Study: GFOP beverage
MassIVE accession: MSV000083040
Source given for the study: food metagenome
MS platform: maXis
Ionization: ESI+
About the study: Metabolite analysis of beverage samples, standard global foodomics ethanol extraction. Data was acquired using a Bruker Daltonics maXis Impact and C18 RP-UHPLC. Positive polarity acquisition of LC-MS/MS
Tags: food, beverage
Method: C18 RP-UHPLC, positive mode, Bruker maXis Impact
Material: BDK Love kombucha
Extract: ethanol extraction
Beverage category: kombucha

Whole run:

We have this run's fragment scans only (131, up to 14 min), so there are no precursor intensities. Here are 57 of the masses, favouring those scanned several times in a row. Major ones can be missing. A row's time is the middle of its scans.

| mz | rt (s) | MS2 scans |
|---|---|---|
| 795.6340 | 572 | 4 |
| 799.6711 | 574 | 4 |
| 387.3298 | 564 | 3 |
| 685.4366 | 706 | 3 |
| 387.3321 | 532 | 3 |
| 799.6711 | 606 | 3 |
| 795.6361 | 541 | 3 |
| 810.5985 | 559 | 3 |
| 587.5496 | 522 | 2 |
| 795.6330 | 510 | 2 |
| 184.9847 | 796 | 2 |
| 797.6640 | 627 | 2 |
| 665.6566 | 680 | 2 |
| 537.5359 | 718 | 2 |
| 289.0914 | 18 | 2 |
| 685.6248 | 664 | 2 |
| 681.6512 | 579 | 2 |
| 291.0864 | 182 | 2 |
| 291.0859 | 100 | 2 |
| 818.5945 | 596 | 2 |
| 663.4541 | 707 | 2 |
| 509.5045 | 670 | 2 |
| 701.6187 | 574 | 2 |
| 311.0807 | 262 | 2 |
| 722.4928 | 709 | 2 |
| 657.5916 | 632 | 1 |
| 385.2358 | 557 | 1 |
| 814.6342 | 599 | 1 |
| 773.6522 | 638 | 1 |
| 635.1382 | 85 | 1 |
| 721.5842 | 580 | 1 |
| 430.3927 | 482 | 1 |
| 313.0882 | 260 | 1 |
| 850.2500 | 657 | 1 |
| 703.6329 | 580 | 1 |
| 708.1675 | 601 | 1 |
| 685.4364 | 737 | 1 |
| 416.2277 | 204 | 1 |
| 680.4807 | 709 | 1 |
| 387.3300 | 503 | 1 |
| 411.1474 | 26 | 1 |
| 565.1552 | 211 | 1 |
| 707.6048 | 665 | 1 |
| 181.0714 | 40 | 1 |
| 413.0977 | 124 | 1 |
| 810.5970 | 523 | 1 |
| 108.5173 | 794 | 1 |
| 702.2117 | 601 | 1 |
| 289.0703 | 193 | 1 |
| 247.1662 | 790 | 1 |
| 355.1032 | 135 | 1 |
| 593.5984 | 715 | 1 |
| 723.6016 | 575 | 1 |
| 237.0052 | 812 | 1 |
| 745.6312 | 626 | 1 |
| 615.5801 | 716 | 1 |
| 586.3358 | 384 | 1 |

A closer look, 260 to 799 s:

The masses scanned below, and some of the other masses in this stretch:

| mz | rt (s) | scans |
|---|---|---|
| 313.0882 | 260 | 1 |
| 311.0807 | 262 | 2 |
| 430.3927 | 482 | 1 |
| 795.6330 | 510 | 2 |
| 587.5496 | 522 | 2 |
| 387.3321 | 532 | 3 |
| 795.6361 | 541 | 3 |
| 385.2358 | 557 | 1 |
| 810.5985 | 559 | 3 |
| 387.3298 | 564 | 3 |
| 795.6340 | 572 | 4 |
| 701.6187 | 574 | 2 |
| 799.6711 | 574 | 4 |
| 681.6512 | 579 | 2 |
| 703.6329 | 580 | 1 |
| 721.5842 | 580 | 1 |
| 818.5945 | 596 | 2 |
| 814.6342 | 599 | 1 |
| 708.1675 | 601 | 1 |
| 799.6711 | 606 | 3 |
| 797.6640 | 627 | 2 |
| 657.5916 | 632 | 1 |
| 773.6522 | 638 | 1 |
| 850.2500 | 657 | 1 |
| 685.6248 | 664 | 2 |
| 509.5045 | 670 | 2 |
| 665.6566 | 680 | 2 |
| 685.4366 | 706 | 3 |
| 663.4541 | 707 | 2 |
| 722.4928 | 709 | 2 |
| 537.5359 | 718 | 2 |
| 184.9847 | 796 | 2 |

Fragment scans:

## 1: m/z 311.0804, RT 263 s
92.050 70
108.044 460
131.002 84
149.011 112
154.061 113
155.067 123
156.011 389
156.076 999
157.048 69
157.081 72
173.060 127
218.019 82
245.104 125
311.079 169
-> Likely Sulfadimethoxine, COc1cc(NS(=O)(=O)c2ccc(N)cc2)nc(OC)n1 (C12H14N4O4S, [M+H]+). Estimated probability 0.78. Class: Benzene and substituted derivatives.
Structure candidates for C12H14N4O4S [M+H]+, most likely first: Sulfadimethoxine, COc1cc(NS(=O)(=O)c2ccc(N)cc2)nc(OC)n1, p=78% | sulphamoprine, COc1cc(OC)nc(NS(=O)(=O)c2ccc(N)cc2)n1, p=9% | Sulfadoxine, COc1ncnc(NS(=O)(=O)c2ccc(N)cc2)c1OC, p=5% | none of these, p=8%

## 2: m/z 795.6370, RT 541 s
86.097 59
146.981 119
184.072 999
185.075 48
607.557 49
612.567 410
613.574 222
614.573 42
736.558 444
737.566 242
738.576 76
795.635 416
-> Ion formula probably C44H89N2NaO6P+. Estimated probability 0.90.

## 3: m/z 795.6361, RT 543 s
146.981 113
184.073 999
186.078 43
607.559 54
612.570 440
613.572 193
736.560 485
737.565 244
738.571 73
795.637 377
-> Neutral losses: C3H9N to 736.560. Ion formula probably C44H89N2NaO6P+. Estimated probability 0.90.

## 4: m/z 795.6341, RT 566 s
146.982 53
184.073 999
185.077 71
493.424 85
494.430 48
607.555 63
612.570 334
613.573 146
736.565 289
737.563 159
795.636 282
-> Ion formula probably C44H89N2NaO6P+. Estimated probability 0.90.

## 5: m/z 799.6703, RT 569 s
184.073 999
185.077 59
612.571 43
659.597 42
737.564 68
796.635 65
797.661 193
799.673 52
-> A weak lead: SM 41:2;O2, C46H91N2O6P, [M+H]+. Estimated probability 0.51.

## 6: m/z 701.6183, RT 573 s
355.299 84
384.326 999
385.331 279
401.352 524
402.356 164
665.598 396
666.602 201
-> Neutral losses: 2 H2O to 665.598. Ion formula probably C44H81N2O4+. Estimated probability 0.67. Class: Fatty Acyls.
Structure candidates for C44H80N2O4 [M+H]+, most likely first: CCCCCCC(O)CCCCCCCCCCC(=O)NCc1cccc(CNC(=O)CCCCCCCCCCC(O)CCCCCC)c1, p=28% | CCCCCCC(O)CCCCCCCCCCC(=O)NCc1ccc(CNC(=O)CCCCCCCCCCC(O)CCCCCC)cc1, p=17% | CCCCCCCC(O)CCCCCCCCCC(=O)NCc1cccc(CNC(=O)CCCCCCCCCC(O)CCCCCCC)c1, p=3% | none of these, p=52%

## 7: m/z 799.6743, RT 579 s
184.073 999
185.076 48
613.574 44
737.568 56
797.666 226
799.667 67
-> A weak lead: SM 41:2;O2, C46H91N2O6P, [M+H]+. Estimated probability 0.51.

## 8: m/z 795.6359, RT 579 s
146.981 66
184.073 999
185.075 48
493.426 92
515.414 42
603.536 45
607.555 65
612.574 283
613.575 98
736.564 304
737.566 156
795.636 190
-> Neutral losses: C3H9N to 736.564. Fragment formulas: 736.564 C41H80NNaO6P+, 612.574 C41H74NO2+. Ion formula probably C44H89N2NaO6P+. Estimated probability 0.90.

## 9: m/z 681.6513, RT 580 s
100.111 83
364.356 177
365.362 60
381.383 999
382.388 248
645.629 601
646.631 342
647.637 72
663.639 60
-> Neutral losses: 2 H2O to 645.629. Tentatively CCCCCCC(O)CCCCCCCCCCC(=O)NCCCCCCNC(=O)CCCCCCCCCCC(O)CCCCCC or a related isomer (C42H84N2O4, [M+H]+). Estimated probability 0.51. Class: Fatty Acyls.

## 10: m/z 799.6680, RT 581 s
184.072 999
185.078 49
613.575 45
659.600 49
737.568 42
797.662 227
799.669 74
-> A weak lead: SM 41:2;O2, C46H91N2O6P, [M+H]+. Estimated probability 0.51.

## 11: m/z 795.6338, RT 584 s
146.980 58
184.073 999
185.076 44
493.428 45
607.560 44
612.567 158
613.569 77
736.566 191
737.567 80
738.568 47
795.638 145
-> Ion formula probably C44H89N2NaO6P+. This scan alone may not settle the call. Estimated probability 0.85.

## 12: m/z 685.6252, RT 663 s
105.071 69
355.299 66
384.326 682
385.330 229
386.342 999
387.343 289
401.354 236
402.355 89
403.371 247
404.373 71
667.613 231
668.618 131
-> Neutral losses: H2O to 667.613. Ion formula probably C44H81N2O3+. Estimated probability 0.59.
Structure candidates for C44H80N2O3 [M+H]+, most likely first: CCCCCCCCCCCCCCCCCC(=O)NCc1cccc(CNC(=O)CCCCCCCCCCC(O)CCCCCC)c1, p=26% | none of these, p=74%

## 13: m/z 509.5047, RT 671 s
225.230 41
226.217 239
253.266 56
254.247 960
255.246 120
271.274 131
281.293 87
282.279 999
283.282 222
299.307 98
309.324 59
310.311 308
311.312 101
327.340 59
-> Tentatively N-[2-(tetradecanoylamino)ethyl]hexadecanamide, CCCCCCCCCCCCCCCC(=O)NCCNC(=O)CCCCCCCCCCCCC or a related isomer (C32H64N2O2, [M+H]+). Estimated probability 0.50. Class: Fatty Acyls.

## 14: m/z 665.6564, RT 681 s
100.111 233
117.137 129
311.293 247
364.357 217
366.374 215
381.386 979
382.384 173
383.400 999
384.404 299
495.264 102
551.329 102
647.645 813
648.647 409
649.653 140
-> Neutral losses: H2O to 647.645. Formula candidates: C42H85N2O3+ 0.87. If right, neutral C42H84N2O3, [M+H]+.

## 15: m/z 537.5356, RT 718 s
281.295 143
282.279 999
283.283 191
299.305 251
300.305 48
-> Fragments: 299.305 C18H39N2O+, 282.279 C18H36NO+, 281.295 C18H37N2+. Tentatively N-[2-(hexadecanoylamino)ethyl]hexadecanamide, CCCCCCCCCCCCCCCC(=O)NCCNC(=O)CCCCCCCCCCCCCCC or a related isomer (C34H68N2O2, [M+H]+). Estimated probability 0.68. Class: Fatty Acyls.

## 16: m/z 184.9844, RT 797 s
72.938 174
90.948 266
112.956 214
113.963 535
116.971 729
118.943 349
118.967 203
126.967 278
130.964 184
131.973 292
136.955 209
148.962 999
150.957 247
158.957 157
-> Likely inorganic or metal-containing ion. Estimated probability 0.80.

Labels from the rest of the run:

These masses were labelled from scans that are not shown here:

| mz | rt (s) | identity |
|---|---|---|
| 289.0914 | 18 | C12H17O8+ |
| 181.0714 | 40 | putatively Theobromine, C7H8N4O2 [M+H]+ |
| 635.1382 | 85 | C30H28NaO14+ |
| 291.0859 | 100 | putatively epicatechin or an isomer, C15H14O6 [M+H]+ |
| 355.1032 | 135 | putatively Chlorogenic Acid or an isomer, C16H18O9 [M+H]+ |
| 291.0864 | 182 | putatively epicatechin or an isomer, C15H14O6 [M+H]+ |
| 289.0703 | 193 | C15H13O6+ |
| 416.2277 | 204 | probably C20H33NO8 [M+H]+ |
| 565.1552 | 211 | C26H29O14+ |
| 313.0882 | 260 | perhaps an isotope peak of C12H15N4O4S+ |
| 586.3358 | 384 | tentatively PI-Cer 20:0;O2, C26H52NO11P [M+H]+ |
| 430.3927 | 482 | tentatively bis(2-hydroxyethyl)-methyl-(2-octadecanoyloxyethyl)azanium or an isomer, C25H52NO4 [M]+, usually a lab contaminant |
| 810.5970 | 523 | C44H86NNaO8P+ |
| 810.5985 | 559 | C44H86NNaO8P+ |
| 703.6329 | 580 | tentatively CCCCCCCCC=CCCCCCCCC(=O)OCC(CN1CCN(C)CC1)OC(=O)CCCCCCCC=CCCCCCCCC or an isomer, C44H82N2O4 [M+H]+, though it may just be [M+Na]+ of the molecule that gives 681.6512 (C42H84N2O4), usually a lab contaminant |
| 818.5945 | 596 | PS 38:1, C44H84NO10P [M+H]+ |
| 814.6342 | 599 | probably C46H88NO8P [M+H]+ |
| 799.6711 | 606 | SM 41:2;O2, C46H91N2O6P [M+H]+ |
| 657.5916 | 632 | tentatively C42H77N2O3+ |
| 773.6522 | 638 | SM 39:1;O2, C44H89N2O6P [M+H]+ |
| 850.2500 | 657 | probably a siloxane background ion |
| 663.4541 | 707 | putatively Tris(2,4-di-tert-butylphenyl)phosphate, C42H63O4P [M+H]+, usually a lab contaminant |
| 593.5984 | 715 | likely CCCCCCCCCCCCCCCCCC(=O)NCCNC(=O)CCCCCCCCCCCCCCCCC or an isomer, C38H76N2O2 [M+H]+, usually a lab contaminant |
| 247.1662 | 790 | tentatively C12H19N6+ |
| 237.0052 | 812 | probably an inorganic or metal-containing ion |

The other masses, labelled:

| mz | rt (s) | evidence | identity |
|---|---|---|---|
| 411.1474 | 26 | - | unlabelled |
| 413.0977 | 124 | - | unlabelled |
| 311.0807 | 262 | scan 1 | likely Sulfadimethoxine, C12H14N4O4S [M+H]+, often an added standard |
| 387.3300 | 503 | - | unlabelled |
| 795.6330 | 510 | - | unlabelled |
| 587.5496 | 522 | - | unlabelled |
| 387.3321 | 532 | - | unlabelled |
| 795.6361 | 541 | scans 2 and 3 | tentatively C44H89N2NaO6P+ |
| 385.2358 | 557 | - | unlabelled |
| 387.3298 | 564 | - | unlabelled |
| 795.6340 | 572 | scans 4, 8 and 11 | tentatively C44H89N2NaO6P+ |
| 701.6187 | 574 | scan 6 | tentatively C44H81N2O4+ |
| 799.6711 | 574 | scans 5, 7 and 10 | tentatively SM 41:2;O2, C46H91N2O6P [M+H]+ |
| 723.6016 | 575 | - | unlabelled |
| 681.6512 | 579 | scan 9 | tentatively CCCCCCC(O)CCCCCCCCCCC(=O)NCCCCCCNC(=O)CCCCCCCCCCC(O)CCCCCC or an isomer, C42H84N2O4 [M+H]+, usually a lab contaminant |
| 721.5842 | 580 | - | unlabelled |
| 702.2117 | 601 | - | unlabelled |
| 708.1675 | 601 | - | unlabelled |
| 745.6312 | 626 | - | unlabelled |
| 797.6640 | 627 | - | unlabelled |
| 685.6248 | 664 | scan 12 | tentatively C44H81N2O3+ |
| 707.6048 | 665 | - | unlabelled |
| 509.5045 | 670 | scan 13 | tentatively N-[2-(tetradecanoylamino)ethyl]hexadecanamide or an isomer, C32H64N2O2 [M+H]+, usually a lab contaminant |
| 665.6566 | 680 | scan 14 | unlabelled |
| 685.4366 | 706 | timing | probably [M+Na]+ of the molecule that gives 663.4541 (putatively Tris(2,4-di-tert-butylphenyl)phosphate), usually a lab contaminant |
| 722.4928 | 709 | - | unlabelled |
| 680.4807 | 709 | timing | probably [M+NH4]+ of the molecule that gives 663.4541 (putatively Tris(2,4-di-tert-butylphenyl)phosphate), usually a lab contaminant |
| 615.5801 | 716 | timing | probably [M+Na]+ of the molecule that gives 593.5984 (C38H76N2O2), usually a lab contaminant |
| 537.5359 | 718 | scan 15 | tentatively N-[2-(hexadecanoylamino)ethyl]hexadecanamide or an isomer, C34H68N2O2 [M+H]+, usually a lab contaminant |
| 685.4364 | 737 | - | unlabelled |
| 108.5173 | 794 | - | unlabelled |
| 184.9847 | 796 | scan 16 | probably an inorganic or metal-containing ion |

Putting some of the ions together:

- At 707 s, 3 masses probably come from one molecule, putatively Tris(2,4-di-tert-butylphenyl)phosphate (C42H63O4P), usually a lab contaminant: 663.4541 [M+H]+, 685.4366 [M+Na]+ and 680.4807 [M+NH4]+.
- At 715 s, 2 masses probably come from one molecule, likely CCCCCCCCCCCCCCCCCC(=O)NCCNC(=O)CCCCCCCCCCCCCCCCC or an isomer (C38H76N2O2), usually a lab contaminant: 593.5984 [M+H]+ and 615.5801 [M+Na]+.